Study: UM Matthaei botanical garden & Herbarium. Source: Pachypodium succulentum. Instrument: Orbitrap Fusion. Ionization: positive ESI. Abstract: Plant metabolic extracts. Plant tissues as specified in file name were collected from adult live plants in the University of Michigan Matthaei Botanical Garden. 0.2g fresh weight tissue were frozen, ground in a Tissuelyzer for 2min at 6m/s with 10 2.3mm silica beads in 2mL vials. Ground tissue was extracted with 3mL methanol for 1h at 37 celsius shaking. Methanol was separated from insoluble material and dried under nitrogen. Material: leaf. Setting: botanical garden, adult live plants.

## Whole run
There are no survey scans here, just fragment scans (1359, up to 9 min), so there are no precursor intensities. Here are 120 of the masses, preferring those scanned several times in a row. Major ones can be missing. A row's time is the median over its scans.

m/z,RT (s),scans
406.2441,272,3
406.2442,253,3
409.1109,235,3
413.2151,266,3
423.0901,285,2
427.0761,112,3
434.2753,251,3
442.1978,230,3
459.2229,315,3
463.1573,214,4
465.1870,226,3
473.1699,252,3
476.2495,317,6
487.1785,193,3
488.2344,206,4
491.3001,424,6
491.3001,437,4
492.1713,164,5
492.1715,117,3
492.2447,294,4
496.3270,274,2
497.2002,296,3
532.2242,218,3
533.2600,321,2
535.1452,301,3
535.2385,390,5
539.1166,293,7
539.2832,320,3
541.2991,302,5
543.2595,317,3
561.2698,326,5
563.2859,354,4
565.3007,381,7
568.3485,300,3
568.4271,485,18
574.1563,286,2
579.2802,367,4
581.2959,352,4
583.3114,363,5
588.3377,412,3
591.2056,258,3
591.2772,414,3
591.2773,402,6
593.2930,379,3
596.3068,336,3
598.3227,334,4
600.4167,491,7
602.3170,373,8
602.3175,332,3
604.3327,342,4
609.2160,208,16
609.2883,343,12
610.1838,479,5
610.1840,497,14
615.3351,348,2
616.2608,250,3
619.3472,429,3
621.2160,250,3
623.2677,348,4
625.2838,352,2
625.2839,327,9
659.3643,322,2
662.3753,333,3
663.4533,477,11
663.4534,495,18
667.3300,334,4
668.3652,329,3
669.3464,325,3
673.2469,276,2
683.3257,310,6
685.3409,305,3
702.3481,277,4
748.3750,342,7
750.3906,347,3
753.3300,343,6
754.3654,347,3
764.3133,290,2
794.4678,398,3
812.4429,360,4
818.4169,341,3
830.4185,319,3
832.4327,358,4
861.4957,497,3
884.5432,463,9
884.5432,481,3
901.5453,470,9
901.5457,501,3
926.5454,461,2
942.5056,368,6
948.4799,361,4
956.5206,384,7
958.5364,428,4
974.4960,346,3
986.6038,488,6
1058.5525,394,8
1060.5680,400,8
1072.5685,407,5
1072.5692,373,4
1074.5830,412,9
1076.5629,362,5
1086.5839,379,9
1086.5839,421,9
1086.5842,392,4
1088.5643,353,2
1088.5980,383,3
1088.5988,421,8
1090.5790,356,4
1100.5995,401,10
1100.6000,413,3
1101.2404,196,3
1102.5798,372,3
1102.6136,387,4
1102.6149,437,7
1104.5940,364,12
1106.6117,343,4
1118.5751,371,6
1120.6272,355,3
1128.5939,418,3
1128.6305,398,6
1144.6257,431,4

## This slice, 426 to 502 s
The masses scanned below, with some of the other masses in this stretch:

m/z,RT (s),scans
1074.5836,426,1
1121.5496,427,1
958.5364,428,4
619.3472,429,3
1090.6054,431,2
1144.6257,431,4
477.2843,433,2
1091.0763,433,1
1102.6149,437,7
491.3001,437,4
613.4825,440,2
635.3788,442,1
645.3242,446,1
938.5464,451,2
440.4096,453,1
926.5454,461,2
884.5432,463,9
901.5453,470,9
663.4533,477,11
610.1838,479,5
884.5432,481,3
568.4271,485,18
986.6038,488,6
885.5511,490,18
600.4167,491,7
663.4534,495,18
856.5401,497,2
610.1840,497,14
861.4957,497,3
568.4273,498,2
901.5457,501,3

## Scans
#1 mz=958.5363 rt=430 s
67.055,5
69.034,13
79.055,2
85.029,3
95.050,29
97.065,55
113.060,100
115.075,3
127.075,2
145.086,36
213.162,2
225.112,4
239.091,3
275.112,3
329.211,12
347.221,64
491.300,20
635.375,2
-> Ion C48H80NO18+, likely [M+NH4]+ of C48H76O18; structure open. (p = 0.99).
Peak formulas, by exact mass: 67.055 C5H7+ | 69.034 C4H5O+ | 95.050 C6H7O+ | 97.065 C6H9O+ | 113.060 C6H9O2+ | 145.086 C7H13O3+ | 329.211 C21H29O3+ | 347.221 C21H31O4+ | 491.300 C28H43O7+
Structure candidates for C48H76O18 [M+NH4]+, most likely first: COC1CC(OC2CCC3(C)C(=CCC4C3CCC3(C)C5C6COC5(C)OC43O6)C2)OC(C)C1OC1CC(OC)C(OC2CC(OC)C(OC3OC(CO)C(O)C(O)C3O)C(C)O2)C(C)O1 (in silico): 0.09 | COC1CC(OC2CCC3(C)C(=CCC45OC(C)C6CCC(=O)C6(C)C(CC43)O5)C2)OC(C)C1OC1CC(OC)C(OC2CC(OC)C(OC3OC(CO)C(O)C(O)C3O)C(C)O2)C(C)O1 (in silico): 0.07 | none of these: 0.84

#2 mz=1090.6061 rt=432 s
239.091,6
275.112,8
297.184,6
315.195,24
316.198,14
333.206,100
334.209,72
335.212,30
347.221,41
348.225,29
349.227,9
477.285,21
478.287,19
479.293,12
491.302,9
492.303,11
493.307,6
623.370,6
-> Ion C54H90NO21+, likely [M+NH4]+ of C54H86O21; structure open. What was isolated is the M+2 isotope of that ion. (p = 0.84)

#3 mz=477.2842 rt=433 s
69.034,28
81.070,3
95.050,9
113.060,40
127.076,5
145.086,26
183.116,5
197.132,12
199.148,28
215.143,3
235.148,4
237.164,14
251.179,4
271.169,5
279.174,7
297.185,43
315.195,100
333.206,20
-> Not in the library, but it fragments like Periplocymarin (COC1CC(OC2CCC3(C)C4CCC5(C)C(C6=CC(=O)OC6)CCC5(O)C4CCC3(O)C2)OC(C)C1O) offset by -58.0419 = -C3H6O. Formula C27H40O7, [M+H]+. The scaffold is a hypothesis.
Peak formulas, by exact mass: 69.034 C4H5O+ | 95.050 C6H7O+ | 113.060 C6H9O2+ | 145.086 C7H13O3+ | 297.185 C20H25O2+ (loss of C7H16O5) | 315.195 C20H27O3+ (loss of C7H14O4) | 333.206 C20H29O4+ (loss of C7H12O3)

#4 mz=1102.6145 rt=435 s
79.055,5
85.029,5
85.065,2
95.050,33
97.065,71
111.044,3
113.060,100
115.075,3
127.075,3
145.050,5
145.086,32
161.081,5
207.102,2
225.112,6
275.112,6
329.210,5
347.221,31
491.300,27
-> Ion C55H92NO21+, likely [M+NH4]+ of C55H88O21; structure open. (p = 0.98).
Peak formulas, by exact mass: 79.055 C6H7+ | 85.029 C4H5O2+ | 95.050 C6H7O+ | 97.065 C6H9O+ | 113.060 C6H9O2+ | 145.050 C6H9O4+ | 145.086 C7H13O3+ | 161.081 C7H13O4+ | 225.112 C12H17O4+ | 275.112 C12H19O7+ | 329.210 C21H29O3+ | 347.221 C21H31O4+ | 491.300 C28H43O7+
Structure candidates for C55H88O21 [M+NH4]+, most likely first: COC1CC(OC2CCC3(C)C(=CCC45OC(C)C6CCC(=O)C6(C)C(CC43)O5)C2)OC(C)C1OC1CC(OC)C(OC2CC(OC)C(OC3CC(OC)C(OC4OC(CO)C(O)C(O)C4O)C(C)O3)C(C)O2)C(C)O1: 0.13 | none of these: 0.87

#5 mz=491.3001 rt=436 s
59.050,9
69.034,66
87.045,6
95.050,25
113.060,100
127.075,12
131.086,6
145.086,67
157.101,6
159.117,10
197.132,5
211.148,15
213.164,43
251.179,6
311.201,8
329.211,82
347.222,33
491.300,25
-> Composition C28H43O7+; not identified further. (p = 1.00).
Peak formulas, by exact mass: 59.050 C3H7O+ | 69.034 C4H5O+ | 87.045 C4H7O2+ | 95.050 C6H7O+ | 113.060 C6H9O2+ | 127.075 C7H11O2+ | 131.086 C10H11+ | 145.086 C7H13O3+ | 157.101 C12H13+ | 159.117 C12H15+ | 197.132 C15H17+ | 211.148 C16H19+ | 213.164 C16H21+ | 251.179 C19H23+ | 311.201 C21H27O2+ (loss of C7H16O5) | 329.211 C21H29O3+ (loss of C7H14O4) | 347.222 C21H31O4+ (loss of C7H12O3) | 491.300 C28H43O7+ (precursor)

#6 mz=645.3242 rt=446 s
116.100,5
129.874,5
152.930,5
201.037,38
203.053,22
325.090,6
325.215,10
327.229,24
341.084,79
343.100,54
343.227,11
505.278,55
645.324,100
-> Tentative composition C33H50NaO11+. (p = 0.86).
Peak formulas, by exact mass: 201.037 C6H10NaO6+ | 203.053 C6H12NaO6+ | 325.090 C13H18NaO8+ | 325.215 C20H30NaO2+ | 327.229 C20H32NaO2+ | 341.084 C13H18NaO9+ | 343.100 C13H20NaO9+ | 343.227 C22H31O3+ | 645.324 C33H50NaO11+ (precursor)

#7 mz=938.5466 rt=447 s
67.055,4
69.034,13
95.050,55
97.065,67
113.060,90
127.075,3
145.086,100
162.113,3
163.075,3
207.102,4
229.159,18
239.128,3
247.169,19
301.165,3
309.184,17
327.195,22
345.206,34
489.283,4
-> Ion C49H80NO16+, likely [M+NH4]+ of C49H76O16; structure open. (p = 0.99).
Peak formulas, by exact mass: 67.055 C5H7+ | 69.034 C4H5O+ | 95.050 C6H7O+ | 97.065 C6H9O+ | 113.060 C6H9O2+ | 145.086 C7H13O3+ | 229.159 C16H21O+ | 247.169 C16H23O2+ | 309.184 C21H25O2+ | 327.195 C21H27O3+ | 345.206 C21H29O4+
Structure candidates for C49H76O16 [M+NH4]+, most likely first: COC1CC(OC2C(C)OC(OC3C(C)OC(OC4C(C)OC(OC5CC6=CCC7C(=O)C(C)(c8ccoc8C)CCC7C6(C)CC5O)CC4OC)CC3OC)CC2OC)OC(C)C1O (in silico): 0.09 | COC1CC(OC2C(O)CC(OC3C(C)OC(OC4C(C)OC(OC5CC6=CCC7=C8CC9COC%10(C)OCC8(CCC7C6(C)CC5O)C9%10)CC4OC)CC3OC)OC2C)OC(C)C1O: 0.05 | none of these: 0.86

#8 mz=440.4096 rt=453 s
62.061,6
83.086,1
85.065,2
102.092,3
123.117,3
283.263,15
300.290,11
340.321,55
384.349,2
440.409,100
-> Ion C27H54NO3+, likely [M+H]+ of C27H53NO3; structure open. (p = 0.98). Likely class: Fatty Acyls.
Peak formulas, by exact mass: 62.061 C2H8NO+ | 102.092 C5H12NO+ | 123.117 C9H15+ | 283.263 C18H35O2+ (loss of C9H19NO) | 300.290 C18H38NO2+ (loss of C9H16O) | 340.321 C21H42NO2+ (loss of C6H12O) | 440.409 C27H54NO3+ (precursor)
Structure candidates for C27H53NO3 [M+H]+, most likely first: CCCCCCCCCCCCCCCC(=O)OCCN1C(C)(C)CC(O)CC1(C)C (in silico): 0.20 | none of these: 0.80

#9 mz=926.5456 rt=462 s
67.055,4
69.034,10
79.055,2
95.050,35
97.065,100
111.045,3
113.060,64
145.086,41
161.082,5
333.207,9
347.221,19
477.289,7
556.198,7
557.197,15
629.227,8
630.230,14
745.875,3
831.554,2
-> Ion C48H80NO16+, likely [M+NH4]+ of C48H76O16; structure open. (p = 0.97). Likely class: Organooxygen compounds.
Peak formulas, by exact mass: 69.034 C4H5O+ | 95.050 C6H7O+ | 97.065 C6H9O+ | 113.060 C6H9O2+ | 145.086 C7H13O3+ | 161.082 C7H13O4+ | 333.207 C20H29O4+ | 347.221 C21H31O4+ | 557.197 C21H35NO16+•

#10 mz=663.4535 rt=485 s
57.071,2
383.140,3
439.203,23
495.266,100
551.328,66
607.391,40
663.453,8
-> Putatively Tris(2,4-di-tert-butylphenyl)phosphate (C42H63O4P, [M+H]+): CC(C)(C)c1ccc(OP(=O)(Oc2ccc(C(C)(C)C)cc2C(C)(C)C)Oc2ccc(C(C)(C)C)cc2C(C)(C)C)c(C(C)(C)C)c1.
Peak formulas, by exact mass: 383.140 C22H24O4P+ | 439.203 C26H32O4P+ | 495.266 C30H40O4P+ (loss of C12H24) | 551.328 C34H48O4P+ (loss of C8H16) | 607.391 C38H56O4P+ (loss of C4H8) | 663.453 C42H64O4P+ (precursor)

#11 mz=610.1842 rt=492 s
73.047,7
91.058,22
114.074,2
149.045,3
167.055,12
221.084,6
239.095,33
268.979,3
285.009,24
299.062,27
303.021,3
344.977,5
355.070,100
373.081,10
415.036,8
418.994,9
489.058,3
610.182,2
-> Likely siloxane background ion. (p = 0.95)

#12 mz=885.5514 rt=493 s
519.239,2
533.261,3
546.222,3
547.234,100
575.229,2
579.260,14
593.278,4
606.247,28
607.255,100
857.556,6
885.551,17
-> [M+H]+ of C55H72N4O6; a weak lead is Pheophytin-b, C=Cc1c(C)c2cc3nc(c4c5[nH]c(cc6nc(cc1[nH]2)C(C=O)=C6CC)c(C)c5C(=O)C4C(=O)OC)C(CCC(=O)OCC=C(C)CCCC(C)CCCC(C)CCCC(C)C)C3C or something close to it. (p = 0.67). Likely class: Tetrapyrroles and derivatives.
Peak formulas, by exact mass: 547.234 C33H31N4O4+ | 579.260 C34H35N4O5+ | 606.247 C35H34N4O6+• | 607.255 C35H35N4O6+ | 857.556 C54H73N4O5+ (loss of CO) | 885.551 C55H73N4O6+ (precursor)

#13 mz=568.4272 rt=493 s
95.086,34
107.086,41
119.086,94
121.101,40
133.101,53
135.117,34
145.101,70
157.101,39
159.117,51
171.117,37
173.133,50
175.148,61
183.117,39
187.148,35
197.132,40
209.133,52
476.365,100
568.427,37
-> Low-mass fragments fit 173.133 C13H17+, 171.117 C13H15+, 159.117 C12H15+, 157.101 C12H13+, 145.101 C11H13+, 135.117 C10H15+, 133.101 C10H13+, 121.101 C9H13+, 119.086 C9H11+, 107.086 C8H11+, 95.086 C7H11+. Ranked ion formulas (unconfirmed): C36H59NO2P+, score 0.12.

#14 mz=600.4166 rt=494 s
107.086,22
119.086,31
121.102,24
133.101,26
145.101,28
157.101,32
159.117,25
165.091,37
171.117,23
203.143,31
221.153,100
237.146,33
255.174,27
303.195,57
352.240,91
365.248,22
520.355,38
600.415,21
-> Low-mass fragments fit 171.117 C13H15+, 159.117 C12H15+, 157.101 C12H13+, 145.101 C11H13+, 133.101 C10H13+, 121.102 C9H13+, 119.086 C9H11+, 107.086 C8H11+.

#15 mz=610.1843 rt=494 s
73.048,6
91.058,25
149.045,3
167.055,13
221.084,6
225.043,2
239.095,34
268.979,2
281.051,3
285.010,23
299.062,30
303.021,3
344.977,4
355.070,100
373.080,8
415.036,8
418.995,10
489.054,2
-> Likely siloxane background ion. (p = 0.95)

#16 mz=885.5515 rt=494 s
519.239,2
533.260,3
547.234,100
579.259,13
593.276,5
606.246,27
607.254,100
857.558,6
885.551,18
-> [M+H]+ of C55H72N4O6; a weak lead is Pheophytin-b, C=Cc1c(C)c2cc3nc(c4c5[nH]c(cc6nc(cc1[nH]2)C(C=O)=C6CC)c(C)c5C(=O)C4C(=O)OC)C(CCC(=O)OCC=C(C)CCCC(C)CCCC(C)CCCC(C)C)C3C or something close to it. (p = 0.67). Likely class: Tetrapyrroles and derivatives.
Peak formulas, by exact mass: 547.234 C33H31N4O4+ | 579.259 C34H35N4O5+ | 593.276 C35H37N4O5+ | 606.246 C35H34N4O6+• | 607.254 C35H35N4O6+ | 857.558 C54H73N4O5+ (loss of CO) | 885.551 C55H73N4O6+ (precursor)

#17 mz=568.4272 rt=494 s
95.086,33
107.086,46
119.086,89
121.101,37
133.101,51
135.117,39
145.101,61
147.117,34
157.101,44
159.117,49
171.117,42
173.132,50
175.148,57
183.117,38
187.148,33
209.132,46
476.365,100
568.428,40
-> Low-mass fragments fit 173.132 C13H17+, 171.117 C13H15+, 159.117 C12H15+, 157.101 C12H13+, 147.117 C11H15+, 145.101 C11H13+, 135.117 C10H15+, 133.101 C10H13+, 121.101 C9H13+, 119.086 C9H11+, 107.086 C8H11+, 95.086 C7H11+. Ranked ion formulas (unconfirmed): C36H59NO2P+, score 0.13.

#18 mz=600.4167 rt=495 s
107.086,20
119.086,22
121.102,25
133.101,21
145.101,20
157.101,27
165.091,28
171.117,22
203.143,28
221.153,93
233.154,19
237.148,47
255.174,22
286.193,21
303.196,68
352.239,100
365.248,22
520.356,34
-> Low-mass fragments fit 171.117 C13H15+, 157.101 C12H13+, 145.101 C11H13+, 133.101 C10H13+, 121.102 C9H13+, 119.086 C9H11+, 107.086 C8H11+. Ranked ion formulas (unconfirmed): C36H59NO4P+, score 0.17.

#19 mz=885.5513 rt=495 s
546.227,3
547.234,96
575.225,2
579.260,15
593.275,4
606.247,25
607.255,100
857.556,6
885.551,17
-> [M+H]+ of C55H72N4O6; a weak lead is Pheophytin-b, C=Cc1c(C)c2cc3nc(c4c5[nH]c(cc6nc(cc1[nH]2)C(C=O)=C6CC)c(C)c5C(=O)C4C(=O)OC)C(CCC(=O)OCC=C(C)CCCC(C)CCCC(C)CCCC(C)C)C3C or something close to it. (p = 0.67). Likely class: Tetrapyrroles and derivatives.
Peak formulas, by exact mass: 547.234 C33H31N4O4+ | 579.260 C34H35N4O5+ | 593.275 C35H37N4O5+ | 606.247 C35H34N4O6+• | 607.255 C35H35N4O6+ | 857.556 C54H73N4O5+ (loss of CO) | 885.551 C55H73N4O6+ (precursor)

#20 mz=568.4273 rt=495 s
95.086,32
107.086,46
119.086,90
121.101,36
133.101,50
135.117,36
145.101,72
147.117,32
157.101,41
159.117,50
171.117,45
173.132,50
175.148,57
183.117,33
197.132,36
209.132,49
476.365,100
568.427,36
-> Low-mass fragments fit 173.132 C13H17+, 171.117 C13H15+, 159.117 C12H15+, 157.101 C12H13+, 147.117 C11H15+, 145.101 C11H13+, 135.117 C10H15+, 133.101 C10H13+, 121.101 C9H13+, 119.086 C9H11+, 107.086 C8H11+, 95.086 C7H11+. Ranked ion formulas (unconfirmed): C36H59NO2P+, score 0.14.

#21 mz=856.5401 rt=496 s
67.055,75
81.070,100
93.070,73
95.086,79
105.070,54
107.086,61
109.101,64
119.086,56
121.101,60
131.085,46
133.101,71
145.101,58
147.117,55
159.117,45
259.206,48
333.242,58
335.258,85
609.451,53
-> Low-mass fragments fit 159.117 C12H15+, 147.117 C11H15+, 145.101 C11H13+, 133.101 C10H13+, 131.085 C10H11+, 121.101 C9H13+, 119.086 C9H11+, 109.101 C8H13+, 107.086 C8H11+, 105.070 C8H9+, 95.086 C7H11+, 93.070 C7H9+, 81.070 C6H9+, 67.055 C5H7+.

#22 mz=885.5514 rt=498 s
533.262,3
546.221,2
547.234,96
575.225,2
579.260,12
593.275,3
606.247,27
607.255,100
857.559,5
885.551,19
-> [M+H]+ of C55H72N4O6; a weak lead is Pheophytin-b, C=Cc1c(C)c2cc3nc(c4c5[nH]c(cc6nc(cc1[nH]2)C(C=O)=C6CC)c(C)c5C(=O)C4C(=O)OC)C(CCC(=O)OCC=C(C)CCCC(C)CCCC(C)CCCC(C)C)C3C or something close to it. (p = 0.67). Likely class: Tetrapyrroles and derivatives.
Peak formulas, by exact mass: 547.234 C33H31N4O4+ | 579.260 C34H35N4O5+ | 606.247 C35H34N4O6+• | 607.255 C35H35N4O6+ | 857.559 C54H73N4O5+ (loss of CO) | 885.551 C55H73N4O6+ (precursor)

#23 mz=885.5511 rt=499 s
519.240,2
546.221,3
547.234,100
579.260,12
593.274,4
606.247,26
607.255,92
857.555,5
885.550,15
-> [M+H]+ of C55H72N4O6; a weak lead is Pheophytin-b, C=Cc1c(C)c2cc3nc(c4c5[nH]c(cc6nc(cc1[nH]2)C(C=O)=C6CC)c(C)c5C(=O)C4C(=O)OC)C(CCC(=O)OCC=C(C)CCCC(C)CCCC(C)CCCC(C)C)C3C or something close to it. (p = 0.67).
Peak formulas, by exact mass: 547.234 C33H31N4O4+ | 579.260 C34H35N4O5+ | 606.247 C35H34N4O6+• | 607.255 C35H35N4O6+ | 857.555 C54H73N4O5+ (loss of CO) | 885.550 C55H73N4O6+ (precursor)

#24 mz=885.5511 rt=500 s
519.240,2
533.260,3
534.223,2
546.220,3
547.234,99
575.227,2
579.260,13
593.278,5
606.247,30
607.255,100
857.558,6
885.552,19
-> [M+H]+ of C55H72N4O6; a weak lead is Pheophytin-b, C=Cc1c(C)c2cc3nc(c4c5[nH]c(cc6nc(cc1[nH]2)C(C=O)=C6CC)c(C)c5C(=O)C4C(=O)OC)C(CCC(=O)OCC=C(C)CCCC(C)CCCC(C)CCCC(C)C)C3C or something close to it. (p = 0.67). Likely class: Tetrapyrroles and derivatives.
Peak formulas, by exact mass: 547.234 C33H31N4O4+ | 579.260 C34H35N4O5+ | 593.278 C35H37N4O5+ | 606.247 C35H34N4O6+• | 607.255 C35H35N4O6+ | 857.558 C54H73N4O5+ (loss of CO) | 885.552 C55H73N4O6+ (precursor)

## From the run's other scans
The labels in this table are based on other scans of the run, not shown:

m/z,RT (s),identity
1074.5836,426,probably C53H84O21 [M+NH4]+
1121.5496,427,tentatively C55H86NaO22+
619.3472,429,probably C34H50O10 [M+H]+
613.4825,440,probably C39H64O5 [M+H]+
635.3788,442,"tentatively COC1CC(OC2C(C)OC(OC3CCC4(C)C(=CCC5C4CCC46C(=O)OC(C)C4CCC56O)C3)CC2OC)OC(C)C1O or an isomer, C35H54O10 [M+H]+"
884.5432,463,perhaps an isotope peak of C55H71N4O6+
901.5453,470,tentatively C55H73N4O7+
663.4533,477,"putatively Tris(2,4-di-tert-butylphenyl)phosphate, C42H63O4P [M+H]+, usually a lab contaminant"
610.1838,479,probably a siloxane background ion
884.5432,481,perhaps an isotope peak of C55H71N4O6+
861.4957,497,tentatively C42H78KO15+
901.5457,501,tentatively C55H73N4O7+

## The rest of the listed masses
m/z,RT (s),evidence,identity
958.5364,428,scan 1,probably C48H76O18 [M+NH4]+
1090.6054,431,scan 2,perhaps an isotope peak of C54H90NO21+
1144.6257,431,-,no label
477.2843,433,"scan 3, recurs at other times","probably C27H40O7 [M+H]+ (perhaps background, or a peak's tail)"
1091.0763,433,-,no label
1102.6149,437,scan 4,probably C55H88O21 [M+NH4]+
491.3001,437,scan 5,C28H43O7+
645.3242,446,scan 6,tentatively C33H50NaO11+
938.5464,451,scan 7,probably C49H76O16 [M+NH4]+
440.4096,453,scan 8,probably C27H53NO3 [M+H]+
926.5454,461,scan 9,probably C48H76O16 [M+NH4]+
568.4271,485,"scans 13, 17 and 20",no label
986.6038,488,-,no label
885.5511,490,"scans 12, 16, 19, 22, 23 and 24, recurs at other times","tentatively Pheophytin-b or an isomer, C55H72N4O6 [M+H]+ (perhaps background, or a peak's tail)"
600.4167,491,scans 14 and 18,no label
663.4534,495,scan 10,"putatively Tris(2,4-di-tert-butylphenyl)phosphate, C42H63O4P [M+H]+, usually a lab contaminant"
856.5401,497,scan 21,no label
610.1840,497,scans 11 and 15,probably a siloxane background ion
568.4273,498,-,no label